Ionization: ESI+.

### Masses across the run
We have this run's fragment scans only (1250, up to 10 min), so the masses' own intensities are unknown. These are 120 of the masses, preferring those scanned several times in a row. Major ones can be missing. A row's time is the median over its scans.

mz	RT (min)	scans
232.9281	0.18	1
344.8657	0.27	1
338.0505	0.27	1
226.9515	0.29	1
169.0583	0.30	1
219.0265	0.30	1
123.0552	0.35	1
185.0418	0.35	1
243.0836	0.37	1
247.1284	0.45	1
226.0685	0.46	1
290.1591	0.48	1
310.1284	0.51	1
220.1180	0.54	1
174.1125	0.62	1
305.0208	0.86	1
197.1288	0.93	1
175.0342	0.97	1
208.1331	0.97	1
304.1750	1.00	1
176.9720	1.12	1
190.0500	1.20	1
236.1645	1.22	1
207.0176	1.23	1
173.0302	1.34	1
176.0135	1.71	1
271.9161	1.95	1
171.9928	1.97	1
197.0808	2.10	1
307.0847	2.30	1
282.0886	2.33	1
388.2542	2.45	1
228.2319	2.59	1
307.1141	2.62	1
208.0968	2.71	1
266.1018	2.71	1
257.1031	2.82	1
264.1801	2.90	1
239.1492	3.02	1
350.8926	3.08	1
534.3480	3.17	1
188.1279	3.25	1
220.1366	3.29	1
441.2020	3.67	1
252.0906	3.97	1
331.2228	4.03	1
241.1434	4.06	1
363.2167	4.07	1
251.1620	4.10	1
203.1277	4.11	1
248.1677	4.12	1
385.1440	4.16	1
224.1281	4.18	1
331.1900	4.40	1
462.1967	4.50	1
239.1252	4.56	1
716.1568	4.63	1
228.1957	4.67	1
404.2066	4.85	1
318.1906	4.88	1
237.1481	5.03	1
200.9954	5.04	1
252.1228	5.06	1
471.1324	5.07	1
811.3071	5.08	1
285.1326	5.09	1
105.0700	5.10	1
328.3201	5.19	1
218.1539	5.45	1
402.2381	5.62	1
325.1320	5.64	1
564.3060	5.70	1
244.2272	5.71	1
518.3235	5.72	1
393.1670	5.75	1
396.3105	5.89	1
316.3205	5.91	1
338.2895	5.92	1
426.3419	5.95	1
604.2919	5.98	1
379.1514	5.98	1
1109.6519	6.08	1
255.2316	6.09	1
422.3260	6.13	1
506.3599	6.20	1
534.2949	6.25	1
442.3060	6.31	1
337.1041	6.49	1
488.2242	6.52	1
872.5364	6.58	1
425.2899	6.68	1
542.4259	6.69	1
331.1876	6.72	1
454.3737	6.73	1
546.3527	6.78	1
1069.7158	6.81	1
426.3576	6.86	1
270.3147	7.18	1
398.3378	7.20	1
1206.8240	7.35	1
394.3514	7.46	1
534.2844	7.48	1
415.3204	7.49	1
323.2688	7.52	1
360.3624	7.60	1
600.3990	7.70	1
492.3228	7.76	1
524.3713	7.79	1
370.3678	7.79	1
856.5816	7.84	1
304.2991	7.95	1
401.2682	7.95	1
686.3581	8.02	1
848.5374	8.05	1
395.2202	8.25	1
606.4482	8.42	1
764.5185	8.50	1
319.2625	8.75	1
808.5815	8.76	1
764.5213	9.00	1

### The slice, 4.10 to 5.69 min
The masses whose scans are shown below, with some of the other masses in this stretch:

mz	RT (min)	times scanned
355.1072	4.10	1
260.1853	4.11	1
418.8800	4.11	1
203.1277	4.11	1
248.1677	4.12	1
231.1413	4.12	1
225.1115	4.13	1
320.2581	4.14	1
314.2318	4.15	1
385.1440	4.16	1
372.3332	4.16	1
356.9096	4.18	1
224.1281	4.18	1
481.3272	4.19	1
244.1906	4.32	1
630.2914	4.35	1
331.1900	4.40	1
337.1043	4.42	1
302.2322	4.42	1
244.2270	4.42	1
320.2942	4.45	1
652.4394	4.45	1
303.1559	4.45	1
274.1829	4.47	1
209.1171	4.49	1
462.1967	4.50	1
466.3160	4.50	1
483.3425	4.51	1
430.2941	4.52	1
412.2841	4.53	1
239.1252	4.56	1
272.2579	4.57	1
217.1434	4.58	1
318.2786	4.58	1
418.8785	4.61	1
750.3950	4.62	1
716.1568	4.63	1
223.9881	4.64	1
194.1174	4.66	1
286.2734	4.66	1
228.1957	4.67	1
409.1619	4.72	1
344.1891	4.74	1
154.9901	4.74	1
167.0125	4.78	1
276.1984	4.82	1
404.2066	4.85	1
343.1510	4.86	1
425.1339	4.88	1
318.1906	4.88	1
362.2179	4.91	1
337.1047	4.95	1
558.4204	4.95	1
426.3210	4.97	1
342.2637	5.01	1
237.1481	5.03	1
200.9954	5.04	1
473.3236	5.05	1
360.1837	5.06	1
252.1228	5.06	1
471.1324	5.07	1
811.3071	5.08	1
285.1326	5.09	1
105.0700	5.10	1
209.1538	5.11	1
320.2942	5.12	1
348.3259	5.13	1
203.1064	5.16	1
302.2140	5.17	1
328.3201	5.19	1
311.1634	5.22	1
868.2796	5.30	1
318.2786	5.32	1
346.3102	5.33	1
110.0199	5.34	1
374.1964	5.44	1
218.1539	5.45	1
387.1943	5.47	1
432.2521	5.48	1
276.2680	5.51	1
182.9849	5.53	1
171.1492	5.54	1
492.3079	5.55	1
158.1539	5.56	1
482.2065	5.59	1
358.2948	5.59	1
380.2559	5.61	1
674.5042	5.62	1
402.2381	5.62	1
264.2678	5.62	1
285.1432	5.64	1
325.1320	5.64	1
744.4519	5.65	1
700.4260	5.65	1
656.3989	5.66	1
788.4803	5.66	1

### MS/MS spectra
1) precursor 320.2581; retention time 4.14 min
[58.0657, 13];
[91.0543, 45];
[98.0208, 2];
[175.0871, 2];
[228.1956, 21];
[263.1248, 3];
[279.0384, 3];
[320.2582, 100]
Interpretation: C20H34NO2+; most likely C20H34NO2 as [M]+. No structure assigned. Class: Benzene and substituted derivatives.
Peak formulas, by exact mass: 58.0657 C3H8N+ | 91.0543 C7H7+ | 228.1956 C13H26NO2+ | 320.2582 C20H34NO2+ precursor
Structure candidates for C20H34NO2 [M]+, most likely first: 17% C[N+](C)(CCCCCCCCCCC(=O)O)Cc1ccccc1 (in silico) | 83% none of these

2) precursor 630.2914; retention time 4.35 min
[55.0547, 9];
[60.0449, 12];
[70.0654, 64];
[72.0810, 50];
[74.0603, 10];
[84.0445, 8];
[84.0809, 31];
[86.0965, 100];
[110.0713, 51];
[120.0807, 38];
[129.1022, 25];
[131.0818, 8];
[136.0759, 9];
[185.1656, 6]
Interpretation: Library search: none. Ranked ion formulas (unconfirmed): C34H40N5O7+, score 0.08. By mass alone: 136.0759 C8H10NO+, 131.0818 C5H11N2O2+, 129.1022 C6H13N2O+, 120.0807 C8H10N+, 110.0713 C5H8N3+, 86.0965 C5H12N+, 84.0809 C5H10N+, 84.0445 C4H6NO+, 74.0603 C3H8NO+, 72.0810 C4H10N+, 70.0654 C4H8N+, 60.0449 C2H6NO+, 55.0547 C4H7+. Possible markers: 120.0807 (phenylalanine immonium), 110.0713 (histidine immonium), 86.0965 (leucine or isoleucine immonium).

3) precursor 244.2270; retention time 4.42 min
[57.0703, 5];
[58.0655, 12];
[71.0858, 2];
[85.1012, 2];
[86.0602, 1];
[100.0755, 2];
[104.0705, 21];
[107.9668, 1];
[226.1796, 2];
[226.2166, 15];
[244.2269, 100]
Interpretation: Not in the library, but it fragments like a known compound (CCCCCCCCC(C)NC(CO)C(=O)O) offset by -1.9793 = +CH2 -O. Ion C14H30NO2+, neutral C14H29NO2. The scaffold is a hypothesis.
Peak formulas, by exact mass: 57.0703 C4H9+ | 58.0655 C3H8N+ | 71.0858 C5H11+ | 85.1012 C6H13+ | 86.0602 C4H8NO+ | 104.0705 C4H10NO2+ | 226.2166 C14H28NO+ | 244.2269 C14H30NO2+ precursor

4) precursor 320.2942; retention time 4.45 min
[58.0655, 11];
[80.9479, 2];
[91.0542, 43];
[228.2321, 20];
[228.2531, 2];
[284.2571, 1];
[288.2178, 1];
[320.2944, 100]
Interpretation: C21H38NO+; most likely C21H38NO as [M]+. No structure assigned. Class: Benzene and substituted derivatives.
Peak formulas, by exact mass: 58.0655 C3H8N+ | 91.0542 C7H7+ | 228.2321 C14H30NO+ | 320.2944 C21H38NO+ precursor
Structure candidates for C21H38NO [M]+, most likely first: 48% benzyl-(12-hydroxydodecyl)-dimethylazanium, C[N+](C)(CCCCCCCCCCCCO)Cc1ccccc1 | 12% benzyl-(2-hydroxydodecyl)-dimethylazanium, CCCCCCCCCCC(O)C[N+](C)(C)Cc1ccccc1 | 10% benzyl-(11-hydroxydodecyl)-dimethylazanium, CC(O)CCCCCCCCCC[N+](C)(C)Cc1ccccc1 | 30% none of these

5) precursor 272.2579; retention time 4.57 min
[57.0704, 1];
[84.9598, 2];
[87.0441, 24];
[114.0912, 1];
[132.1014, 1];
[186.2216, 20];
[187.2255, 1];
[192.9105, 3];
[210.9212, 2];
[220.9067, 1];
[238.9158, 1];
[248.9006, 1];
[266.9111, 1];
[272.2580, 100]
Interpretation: Likely 3-carboxypropyl-decyl-dimethylazanium, CCCCCCCCCC[N+](C)(C)CCCC(=O)O or a close isomer (C16H34NO2, [M]+). Class: Fatty Acyls.
Peak formulas, by exact mass: 87.0441 C4H7O2+ | 132.1014 C6H14NO2+ | 186.2216 C12H28N+ | 272.2580 C16H34NO2+ precursor

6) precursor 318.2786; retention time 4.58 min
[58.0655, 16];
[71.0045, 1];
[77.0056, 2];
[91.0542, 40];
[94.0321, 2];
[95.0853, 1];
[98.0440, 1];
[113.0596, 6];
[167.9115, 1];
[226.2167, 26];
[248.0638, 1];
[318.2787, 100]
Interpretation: C21H36NO+; most likely C21H36NO as [M]+. No structure assigned. Class: Benzene and substituted derivatives.
Peak formulas, by exact mass: 58.0655 C3H8N+ | 91.0542 C7H7+ | 226.2167 C14H28NO+ | 318.2787 C21H36NO+ precursor
Structure candidates for C21H36NO [M]+, most likely first: 23% CC(=O)CCCCCCCCCC[N+](C)(C)Cc1ccccc1 (in silico) | 77% none of these

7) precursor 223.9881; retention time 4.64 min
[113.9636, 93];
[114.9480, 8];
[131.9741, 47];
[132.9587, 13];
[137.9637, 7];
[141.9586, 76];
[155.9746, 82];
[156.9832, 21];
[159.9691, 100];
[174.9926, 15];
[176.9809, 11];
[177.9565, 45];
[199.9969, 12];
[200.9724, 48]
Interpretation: Reads as inorganic or metal-containing ion.

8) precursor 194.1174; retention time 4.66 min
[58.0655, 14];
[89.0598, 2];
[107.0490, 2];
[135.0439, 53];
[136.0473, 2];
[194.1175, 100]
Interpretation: Tentatively (4-carboxyphenyl)methyl-trimethylazanium, C[N+](C)(C)Cc1ccc(C(=O)O)cc1 (C11H16NO2, [M]+).
Peak formulas, by exact mass: 58.0655 C3H8N+ | 135.0439 C8H7O2+ | 194.1175 C11H16NO2+ precursor
Structure candidates for C11H16NO2 [M]+, most likely first: 58% (4-carboxyphenyl)methyl-trimethylazanium, C[N+](C)(C)Cc1ccc(C(=O)O)cc1 | 6% (3-carboxyphenyl)methyl-trimethylazanium, C[N+](C)(C)Cc1cccc(C(=O)O)c1 | 36% none of these

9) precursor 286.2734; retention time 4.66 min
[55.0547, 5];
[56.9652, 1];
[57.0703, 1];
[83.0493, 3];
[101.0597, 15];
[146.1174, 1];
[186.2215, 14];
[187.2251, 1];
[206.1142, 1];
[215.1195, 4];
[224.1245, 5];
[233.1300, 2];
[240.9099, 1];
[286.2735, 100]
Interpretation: C17H36NO2+; most likely C17H36NO2 as [M]+. No structure assigned. Class: Fatty Acyls.
Peak formulas, by exact mass: 55.0547 C4H7+ | 57.0703 C4H9+ | 83.0493 C5H7O+ | 101.0597 C5H9O2+ | 146.1174 C7H16NO2+ | 186.2215 C12H28N+ | 286.2735 C17H36NO2+ precursor
Structure candidates for C17H36NO2 [M]+, most likely first: 19% CCCCCCCCCC[N+](C)(C)CCCCC(=O)O (in silico) | 81% none of these

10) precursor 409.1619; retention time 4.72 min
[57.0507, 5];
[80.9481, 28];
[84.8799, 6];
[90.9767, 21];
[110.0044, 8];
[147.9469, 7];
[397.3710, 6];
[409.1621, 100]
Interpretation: Best ion formula, uncertain: C22H26NaO6+. Another ion of the same compound would help confirm this.

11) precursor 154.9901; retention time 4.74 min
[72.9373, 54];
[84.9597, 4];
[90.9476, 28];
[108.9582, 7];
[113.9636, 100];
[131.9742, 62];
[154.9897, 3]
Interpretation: Reads as inorganic or metal-containing ion.

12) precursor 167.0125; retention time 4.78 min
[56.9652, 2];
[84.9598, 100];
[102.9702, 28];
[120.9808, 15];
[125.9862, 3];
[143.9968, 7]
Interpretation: Reads as inorganic or metal-containing ion.

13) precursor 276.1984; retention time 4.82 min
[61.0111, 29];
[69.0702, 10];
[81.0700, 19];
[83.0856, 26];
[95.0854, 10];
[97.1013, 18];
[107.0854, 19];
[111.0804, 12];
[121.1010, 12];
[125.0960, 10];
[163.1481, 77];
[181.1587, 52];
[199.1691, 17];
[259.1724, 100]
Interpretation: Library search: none. Ranked ion formulas (unconfirmed): C14H30NO2S+, score 0.65. Top candidate: [M+H]+ of C14H29NO2S. Assuming C14H30NO2S+: peaks explained: 259.1724 C14H27O2S+, 199.1691 C12H23O2+, 181.1587 C12H21O+, 163.1481 C12H19+, 125.0960 C8H13O+, 121.1010 C9H13+, 111.0804 C7H11O+, 107.0854 C8H11+, 97.1013 C7H13+, 95.0854 C7H11+, 83.0856 C6H11+, 81.0700 C6H9+, 69.0702 C5H9+, 61.0111 C2H5S+. Mass differences fit NH3 to 259.1724.

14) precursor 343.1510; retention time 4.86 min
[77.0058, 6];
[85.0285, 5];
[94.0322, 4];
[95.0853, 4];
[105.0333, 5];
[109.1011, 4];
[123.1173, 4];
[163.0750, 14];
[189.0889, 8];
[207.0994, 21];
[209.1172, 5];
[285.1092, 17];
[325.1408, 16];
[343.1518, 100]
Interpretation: C18H24NaO5+; most likely C18H24O5 as [M+Na]+. No structure assigned.
Peak formulas, by exact mass: 85.0285 C4H5O2+ | 95.0853 C7H11+ | 105.0333 C7H5O+ | 109.1011 C8H13+ | 123.1173 C9H15+ | 163.0750 C10H11O2+ | 189.0889 C10H14NaO2+ | 207.0994 C10H16NaO3+ | 209.1172 C12H17O3+ | 285.1092 C15H18NaO4+ | 325.1408 C18H22NaO4+ | 343.1518 C18H24NaO5+ precursor

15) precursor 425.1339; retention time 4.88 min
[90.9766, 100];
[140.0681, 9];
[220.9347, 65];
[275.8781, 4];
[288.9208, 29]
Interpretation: Best ion formula, uncertain: C22H26KO6+. Another ion of the same compound would help confirm this. Some main peaks are unassigned, so the spectrum may be mixed.

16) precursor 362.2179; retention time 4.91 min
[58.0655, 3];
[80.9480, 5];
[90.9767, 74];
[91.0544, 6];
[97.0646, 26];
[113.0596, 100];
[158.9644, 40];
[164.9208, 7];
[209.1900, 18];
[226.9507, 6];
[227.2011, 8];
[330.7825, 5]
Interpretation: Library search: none. No confident formula. By mass alone: 113.0596 C6H9O2+, 97.0646 C6H9O+, 91.0544 C7H7+.

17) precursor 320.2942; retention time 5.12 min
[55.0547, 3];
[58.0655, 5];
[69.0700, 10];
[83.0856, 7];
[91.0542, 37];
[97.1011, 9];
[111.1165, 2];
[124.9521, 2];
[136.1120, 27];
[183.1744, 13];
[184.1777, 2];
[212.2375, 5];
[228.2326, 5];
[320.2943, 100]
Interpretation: Ion formula C21H38NO+; adduct and structure open. Class: Benzene and substituted derivatives.
Peak formulas, by exact mass: 55.0547 C4H7+ | 58.0655 C3H8N+ | 69.0700 C5H9+ | 83.0856 C6H11+ | 91.0542 C7H7+ | 97.1011 C7H13+ | 111.1165 C8H15+ | 136.1120 C9H14N+ | 183.1744 C12H23O+ | 212.2375 C14H30N+ | 228.2326 C14H30NO+ | 320.2943 C21H38NO+ precursor

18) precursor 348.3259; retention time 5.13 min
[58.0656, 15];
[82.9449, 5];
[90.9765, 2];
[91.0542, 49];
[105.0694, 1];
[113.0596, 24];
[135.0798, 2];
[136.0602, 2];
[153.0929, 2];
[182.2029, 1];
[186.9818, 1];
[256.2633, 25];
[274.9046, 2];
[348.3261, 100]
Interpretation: C23H42NO+; most likely C23H42NO as [M]+. No structure assigned. Class: Benzene and substituted derivatives.
Peak formulas, by exact mass: 58.0656 C3H8N+ | 91.0542 C7H7+ | 256.2633 C16H34NO+ | 348.3261 C23H42NO+ precursor
Structure candidates for C23H42NO [M]+, most likely first: 20% C[N+](C)(CCCCCCCCCCCCCCO)Cc1ccccc1 (in silico) | 80% none of these

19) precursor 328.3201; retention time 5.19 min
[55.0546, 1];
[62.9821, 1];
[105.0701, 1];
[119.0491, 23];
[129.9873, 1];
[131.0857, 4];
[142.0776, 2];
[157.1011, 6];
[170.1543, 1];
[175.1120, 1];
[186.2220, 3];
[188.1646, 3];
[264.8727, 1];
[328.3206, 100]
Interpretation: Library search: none. Ranked ion formulas (unconfirmed): C20H42NO2+, score 0.71. Top candidate: [M+H]+ of C20H41NO2. Assuming C20H42NO2+: assigned ions: 188.1646 C10H22NO2+, 186.2220 C12H28N+.

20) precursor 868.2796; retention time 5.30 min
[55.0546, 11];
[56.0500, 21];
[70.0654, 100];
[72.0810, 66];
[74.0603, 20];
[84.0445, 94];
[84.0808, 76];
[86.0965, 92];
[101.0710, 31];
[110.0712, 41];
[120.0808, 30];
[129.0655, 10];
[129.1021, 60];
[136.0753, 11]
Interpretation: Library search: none. No confident formula. By mass alone: 136.0753 C8H10NO+, 129.1021 C6H13N2O+, 129.0655 C5H9N2O2+, 120.0808 C8H10N+, 110.0712 C5H8N3+, 101.0710 C4H9N2O+, 86.0965 C5H12N+, 84.0808 C5H10N+, 84.0445 C4H6NO+, 74.0603 C3H8NO+, 72.0810 C4H10N+, 70.0654 C4H8N+, 56.0500 C3H6N+, 55.0546 C4H7+. Possible markers: 120.0808 (phenylalanine immonium), 110.0712 (histidine immonium), 86.0965 (leucine or isoleucine immonium).

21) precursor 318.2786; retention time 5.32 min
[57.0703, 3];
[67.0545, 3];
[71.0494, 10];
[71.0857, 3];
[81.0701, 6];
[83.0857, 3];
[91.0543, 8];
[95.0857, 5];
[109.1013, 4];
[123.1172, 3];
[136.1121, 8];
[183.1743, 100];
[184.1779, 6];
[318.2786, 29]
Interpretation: Ion formula C21H36NO+; adduct and structure open. Class: Benzene and substituted derivatives.
Peak formulas, by exact mass: 71.0494 C4H7O+ | 81.0701 C6H9+ | 91.0543 C7H7+ | 95.0857 C7H11+ | 136.1121 C9H14N+ | 183.1743 C12H23O+ | 318.2786 C21H36NO+ precursor

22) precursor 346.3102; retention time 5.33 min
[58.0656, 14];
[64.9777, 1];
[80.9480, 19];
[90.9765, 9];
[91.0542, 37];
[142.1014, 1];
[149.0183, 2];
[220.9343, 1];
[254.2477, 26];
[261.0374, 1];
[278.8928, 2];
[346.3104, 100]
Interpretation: [M]+ of C23H40NO; a weak lead is CC(=O)CCCCCCCCCCCC[N+](C)(C)Cc1ccccc1 or something close to it. Class: Benzene and substituted derivatives.
Peak formulas, by exact mass: 58.0656 C3H8N+ | 91.0542 C7H7+ | 254.2477 C16H32NO+ | 346.3104 C23H40NO+ precursor

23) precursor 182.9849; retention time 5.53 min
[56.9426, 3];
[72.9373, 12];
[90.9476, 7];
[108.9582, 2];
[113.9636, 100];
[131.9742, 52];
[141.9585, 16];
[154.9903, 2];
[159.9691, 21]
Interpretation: Reads as inorganic or metal-containing ion.

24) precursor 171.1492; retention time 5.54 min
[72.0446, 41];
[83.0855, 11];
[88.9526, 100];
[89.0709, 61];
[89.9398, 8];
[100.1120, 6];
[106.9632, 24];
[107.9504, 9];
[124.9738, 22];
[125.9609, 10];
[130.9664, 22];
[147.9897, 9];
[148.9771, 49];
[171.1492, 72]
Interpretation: C9H19N2O+; most likely C9H18N2O as [M+H]+. No structure assigned. Some main peaks are unassigned, so the spectrum may be mixed.

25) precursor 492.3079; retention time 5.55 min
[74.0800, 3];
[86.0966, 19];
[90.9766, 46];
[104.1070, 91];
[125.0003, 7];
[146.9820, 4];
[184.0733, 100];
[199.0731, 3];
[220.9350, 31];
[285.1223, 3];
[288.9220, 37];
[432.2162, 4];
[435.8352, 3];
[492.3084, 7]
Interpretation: C24H47NO7P+; most likely C24H46NO7P as [M+H]+. No structure assigned. Class: Glycerophospholipids. A better scan would help confirm this.
Peak formulas, by exact mass: 86.0966 C5H12N+ | 104.1070 C5H14NO+ | 125.0003 C2H6O4P+ | 184.0733 C5H15NO4P+ | 492.3084 C24H47NO7P+ precursor

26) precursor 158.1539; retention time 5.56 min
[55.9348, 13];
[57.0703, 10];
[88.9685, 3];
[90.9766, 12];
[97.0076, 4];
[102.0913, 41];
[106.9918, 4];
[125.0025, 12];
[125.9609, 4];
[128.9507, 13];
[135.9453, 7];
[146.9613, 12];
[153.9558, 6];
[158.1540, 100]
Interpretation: C9H20NO+; most likely C9H19NO as [M+H]+. No structure assigned.

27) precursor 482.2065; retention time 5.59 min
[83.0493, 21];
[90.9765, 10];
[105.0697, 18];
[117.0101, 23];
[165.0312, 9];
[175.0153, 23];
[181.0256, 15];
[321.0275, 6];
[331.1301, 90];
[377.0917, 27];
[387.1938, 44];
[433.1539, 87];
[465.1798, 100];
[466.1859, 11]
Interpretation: Best ion formula, uncertain: C20H38NO8P2+.
Peak formulas, by exact mass: 83.0493 C5H7O+ | 105.0697 C8H9+ | 165.0312 C5H10O4P+ | 175.0153 C6H8O4P+ | 181.0256 C5H10O5P+ | 433.1539 C19H31O7P2+ | 465.1798 C20H35O8P2+

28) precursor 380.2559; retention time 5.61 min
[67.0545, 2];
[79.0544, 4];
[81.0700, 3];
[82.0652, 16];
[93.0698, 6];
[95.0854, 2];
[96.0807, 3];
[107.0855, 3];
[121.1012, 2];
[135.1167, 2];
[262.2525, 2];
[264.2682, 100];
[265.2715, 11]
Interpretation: [M+H]+ of SPBP 18:1;O2, C18H38NO5P; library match, given at the level the spectrum supports. (sphingoid base phosphate).
Peak formulas, by exact mass: 67.0545 C5H7+ | 79.0544 C6H7+ | 81.0700 C6H9+ | 82.0652 C5H8N+ | 93.0698 C7H9+ | 95.0854 C7H11+ | 96.0807 C6H10N+ | 107.0855 C8H11+ | 121.1012 C9H13+ | 135.1167 C10H15+

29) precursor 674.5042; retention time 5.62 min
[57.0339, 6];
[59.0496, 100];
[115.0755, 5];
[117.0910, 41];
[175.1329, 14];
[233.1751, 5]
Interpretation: Likely PPG (11), CC(O)COC(C)COC(C)COC(C)COC(C)COC(C)COC(C)COC(C)COC(C)COC(C)COC(C)CO (C33H68O12, [M+NH4]+). Class: Organooxygen compounds.
Peak formulas, by exact mass: 57.0339 C3H5O+ | 59.0496 C3H7O+ | 115.0755 C6H11O2+ | 117.0910 C6H13O2+ | 175.1329 C9H19O3+ | 233.1751 C12H25O4+
Structure candidates for C33H68O12 [M+NH4]+, most likely first: 83% PPG (11), CC(O)COC(C)COC(C)COC(C)COC(C)COC(C)COC(C)COC(C)COC(C)COC(C)COC(C)CO | 17% none of these

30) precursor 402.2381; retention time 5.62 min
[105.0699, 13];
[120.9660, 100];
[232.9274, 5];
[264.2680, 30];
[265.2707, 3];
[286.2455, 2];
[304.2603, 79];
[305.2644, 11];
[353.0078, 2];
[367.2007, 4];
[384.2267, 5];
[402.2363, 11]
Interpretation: Comes out with scan 28, and together they fit one molecule, C18H38NO5P, as [M+H]+ there and [M+Na]+ here. That would make the ion C18H38NNaO5P+.

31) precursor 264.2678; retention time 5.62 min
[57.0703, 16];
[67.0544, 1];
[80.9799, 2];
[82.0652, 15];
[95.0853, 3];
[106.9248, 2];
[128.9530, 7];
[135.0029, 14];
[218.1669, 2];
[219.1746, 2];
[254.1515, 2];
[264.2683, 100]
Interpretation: Ion formula C18H34N+; adduct and structure open. A better scan would help confirm this.
Peak formulas, by exact mass: 57.0703 C4H9+ | 67.0544 C5H7+ | 82.0652 C5H8N+ | 95.0853 C7H11+ | 264.2683 C18H34N+ precursor

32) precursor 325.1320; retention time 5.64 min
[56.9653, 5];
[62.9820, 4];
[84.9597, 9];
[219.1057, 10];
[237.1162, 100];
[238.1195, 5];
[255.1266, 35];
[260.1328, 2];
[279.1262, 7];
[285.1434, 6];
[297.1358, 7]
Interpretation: Reads as calcium adduct ion (CaC15H25O5+).

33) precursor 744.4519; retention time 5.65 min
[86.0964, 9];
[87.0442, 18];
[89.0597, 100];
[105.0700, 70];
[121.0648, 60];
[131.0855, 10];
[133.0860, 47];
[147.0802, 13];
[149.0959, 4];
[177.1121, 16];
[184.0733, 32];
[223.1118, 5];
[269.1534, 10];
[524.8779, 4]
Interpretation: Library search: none. Ranked ion formulas (unconfirmed): C38H66NO13+, score 0.67. Assuming C38H66NO13+: fragments: 269.1534 C18H21O2+, 223.1118 C16H15O+, 177.1121 C8H17O4+, 149.0959 C10H13O+, 147.0802 C10H11O+, 133.0860 C6H13O3+, 131.0855 C10H11+, 121.0648 C8H9O+, 105.0700 C8H9+, 89.0597 C4H9O2+, 87.0442 C4H7O2+.

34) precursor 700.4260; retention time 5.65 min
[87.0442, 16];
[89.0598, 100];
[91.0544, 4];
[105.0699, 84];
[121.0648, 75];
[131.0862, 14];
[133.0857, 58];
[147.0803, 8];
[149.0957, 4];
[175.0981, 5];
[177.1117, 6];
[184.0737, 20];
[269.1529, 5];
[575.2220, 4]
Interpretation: C36H62NO12+; most likely C36H58O12 as [M+NH4]+. No structure assigned.
Peak formulas, by exact mass: 87.0442 C4H7O2+ | 89.0598 C4H9O2+ | 105.0699 C8H9+ | 121.0648 C8H9O+ | 131.0862 C10H11+ | 133.0857 C6H13O3+ | 147.0803 C10H11O+ | 149.0957 C10H13O+ | 177.1117 C8H17O4+ | 269.1529 C18H21O2+

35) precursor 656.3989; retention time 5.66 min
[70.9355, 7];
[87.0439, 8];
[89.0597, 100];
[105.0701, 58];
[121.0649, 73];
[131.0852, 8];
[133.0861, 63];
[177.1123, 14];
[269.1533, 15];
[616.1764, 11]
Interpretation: C34H58NO11+; most likely C34H54O11 as [M+NH4]+. No structure assigned.
Peak formulas, by exact mass: 87.0439 C4H7O2+ | 89.0597 C4H9O2+ | 105.0701 C8H9+ | 121.0649 C8H9O+ | 131.0852 C10H11+ | 133.0861 C6H13O3+ | 177.1123 C8H17O4+ | 269.1533 C18H21O2+
Structure candidates for C34H54O11 [M+NH4]+, most likely first: 8% CC(c1ccccc1)c1ccc(OCCOCCOCCOCCOCCOCCOCCOCCOCCOCCO)cc1 (in silico) | 3% CC(c1ccccc1)c1ccccc1OCCOCCOCCOCCOCCOCCOCCOCCOCCOCCO (in silico) | 89% none of these

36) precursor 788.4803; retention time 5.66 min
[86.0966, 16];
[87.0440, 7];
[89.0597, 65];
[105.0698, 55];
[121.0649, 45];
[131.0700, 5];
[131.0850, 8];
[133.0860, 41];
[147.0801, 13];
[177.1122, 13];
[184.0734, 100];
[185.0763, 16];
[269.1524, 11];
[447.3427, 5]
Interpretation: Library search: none. No confident formula. By mass alone: 133.0860 C6H13O3+, 131.0850 C10H11+, 131.0700 C6H11O3+, 121.0649 C8H9O+, 105.0698 C8H9+, 89.0597 C4H9O2+, 87.0440 C4H7O2+, 86.0966 C5H12N+. Possible markers: 133.0860 (polyethylene glycol unit), 89.0597 (polyethylene glycol unit).

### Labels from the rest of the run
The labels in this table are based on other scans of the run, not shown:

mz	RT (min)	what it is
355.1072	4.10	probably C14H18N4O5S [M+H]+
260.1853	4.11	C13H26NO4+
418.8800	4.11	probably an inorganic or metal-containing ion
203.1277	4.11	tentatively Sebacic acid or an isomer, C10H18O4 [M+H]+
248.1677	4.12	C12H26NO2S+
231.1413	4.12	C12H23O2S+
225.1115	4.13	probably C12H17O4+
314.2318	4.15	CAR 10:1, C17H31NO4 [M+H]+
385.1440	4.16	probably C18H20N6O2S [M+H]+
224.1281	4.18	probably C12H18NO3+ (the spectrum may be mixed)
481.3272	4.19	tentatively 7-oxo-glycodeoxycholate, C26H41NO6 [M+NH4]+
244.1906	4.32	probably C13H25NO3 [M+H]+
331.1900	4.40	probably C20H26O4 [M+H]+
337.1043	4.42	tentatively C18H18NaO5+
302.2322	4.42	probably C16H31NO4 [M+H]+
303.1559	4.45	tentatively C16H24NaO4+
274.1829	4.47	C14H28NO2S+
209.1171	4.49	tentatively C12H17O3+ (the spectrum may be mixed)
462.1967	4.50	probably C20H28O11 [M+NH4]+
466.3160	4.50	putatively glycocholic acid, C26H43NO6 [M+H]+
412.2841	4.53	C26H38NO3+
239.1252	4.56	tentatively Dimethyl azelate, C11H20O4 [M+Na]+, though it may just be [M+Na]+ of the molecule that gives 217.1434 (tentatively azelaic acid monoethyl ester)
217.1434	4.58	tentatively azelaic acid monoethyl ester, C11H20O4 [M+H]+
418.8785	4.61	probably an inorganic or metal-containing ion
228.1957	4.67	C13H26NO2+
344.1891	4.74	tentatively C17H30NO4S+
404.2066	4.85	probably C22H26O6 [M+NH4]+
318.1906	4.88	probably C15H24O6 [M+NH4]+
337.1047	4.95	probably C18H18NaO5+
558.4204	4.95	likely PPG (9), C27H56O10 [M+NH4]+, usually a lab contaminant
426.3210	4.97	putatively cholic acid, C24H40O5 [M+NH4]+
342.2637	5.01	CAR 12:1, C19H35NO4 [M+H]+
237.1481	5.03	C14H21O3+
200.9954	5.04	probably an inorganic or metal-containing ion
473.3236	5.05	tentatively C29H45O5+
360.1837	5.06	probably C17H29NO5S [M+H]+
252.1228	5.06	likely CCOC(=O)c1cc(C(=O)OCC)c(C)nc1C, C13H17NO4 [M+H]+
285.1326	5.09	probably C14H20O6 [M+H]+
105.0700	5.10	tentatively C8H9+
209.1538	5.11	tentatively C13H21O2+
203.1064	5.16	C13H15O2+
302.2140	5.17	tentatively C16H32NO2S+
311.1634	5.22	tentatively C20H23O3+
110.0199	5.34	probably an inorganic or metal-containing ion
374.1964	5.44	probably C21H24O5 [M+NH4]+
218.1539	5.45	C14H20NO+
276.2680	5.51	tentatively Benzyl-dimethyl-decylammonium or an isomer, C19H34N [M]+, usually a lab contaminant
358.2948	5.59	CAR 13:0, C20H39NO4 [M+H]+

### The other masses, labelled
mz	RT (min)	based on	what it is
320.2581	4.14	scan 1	probably C20H34NO2 [M]+
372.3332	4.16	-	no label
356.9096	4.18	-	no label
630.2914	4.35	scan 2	no label
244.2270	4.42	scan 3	C14H30NO2+
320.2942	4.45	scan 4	probably C21H38NO [M]+
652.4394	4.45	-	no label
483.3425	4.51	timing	probably [M+NH4]+ of the molecule that gives 466.3160 (putatively glycocholic acid)
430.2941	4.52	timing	probably [M+H-2H2O]+ of the molecule that gives 466.3160 (putatively glycocholic acid)
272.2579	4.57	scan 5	likely 3-carboxypropyl-decyl-dimethylazanium or an isomer, C16H34NO2 [M]+, usually a lab contaminant
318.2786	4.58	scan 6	probably C21H36NO [M]+
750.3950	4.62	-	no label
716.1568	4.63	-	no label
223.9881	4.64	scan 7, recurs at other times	probably an inorganic or metal-containing ion (perhaps background, or a peak's tail)
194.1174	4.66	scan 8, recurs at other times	tentatively (4-carboxyphenyl)methyl-trimethylazanium, C11H16NO2 [M]+, usually a lab contaminant (perhaps background, or a peak's tail)
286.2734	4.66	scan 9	probably C17H36NO2 [M]+
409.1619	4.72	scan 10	tentatively C22H26NaO6+
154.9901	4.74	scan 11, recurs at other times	probably an inorganic or metal-containing ion (perhaps background, or a peak's tail)
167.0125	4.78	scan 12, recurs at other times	probably an inorganic or metal-containing ion (perhaps background, or a peak's tail)
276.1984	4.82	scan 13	no label
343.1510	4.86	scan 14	probably C18H24O5 [M+Na]+
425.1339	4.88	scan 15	tentatively C22H26KO6+ (the spectrum may be mixed)
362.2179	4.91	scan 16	no label
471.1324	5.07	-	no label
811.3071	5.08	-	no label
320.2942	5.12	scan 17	C21H38NO+
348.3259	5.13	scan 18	probably C23H42NO [M]+
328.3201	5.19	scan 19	no label
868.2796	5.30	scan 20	no label
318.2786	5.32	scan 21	C21H36NO+
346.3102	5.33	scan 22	tentatively CC(=O)CCCCCCCCCCCC[N+](C)(C)Cc1ccccc1 or an isomer, C23H40NO [M]+, usually a lab contaminant
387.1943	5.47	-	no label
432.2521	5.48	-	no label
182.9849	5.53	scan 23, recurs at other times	probably an inorganic or metal-containing ion (perhaps background, or a peak's tail)
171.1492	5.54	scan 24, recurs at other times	probably C9H18N2O [M+H]+ (the spectrum may be mixed) (perhaps background, or a peak's tail)
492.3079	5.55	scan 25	probably C24H46NO7P [M+H]+
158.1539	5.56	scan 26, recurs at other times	probably C9H19NO [M+H]+ (perhaps background, or a peak's tail)
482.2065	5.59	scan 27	tentatively C20H38NO8P2+
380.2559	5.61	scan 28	putatively SPBP 18:1;O2, C18H38NO5P [M+H]+
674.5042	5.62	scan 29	likely PPG (11), C33H68O12 [M+NH4]+, usually a lab contaminant
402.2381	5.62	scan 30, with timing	probably [M+Na]+ of the molecule that gives 380.2559 (putatively SPBP 18:1;O2)
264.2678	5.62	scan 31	probably C18H34N+
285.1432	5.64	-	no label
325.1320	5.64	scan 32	probably a calcium adduct ion
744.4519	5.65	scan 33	no label
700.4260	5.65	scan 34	probably C36H58O12 [M+NH4]+
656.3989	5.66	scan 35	probably C34H54O11 [M+NH4]+
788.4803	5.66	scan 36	no label

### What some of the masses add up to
- At 4.50 min, 3 masses probably come from one molecule, putatively glycocholic acid (C26H43NO6): 466.3160 [M+H]+, 483.3425 [M+NH4]+ and 430.2941 [M+H-2H2O]+.
- At 5.61 min, 2 masses probably come from one molecule, putatively SPBP 18:1;O2 (C18H38NO5P): 380.2559 [M+H]+ and 402.2381 [M+Na]+.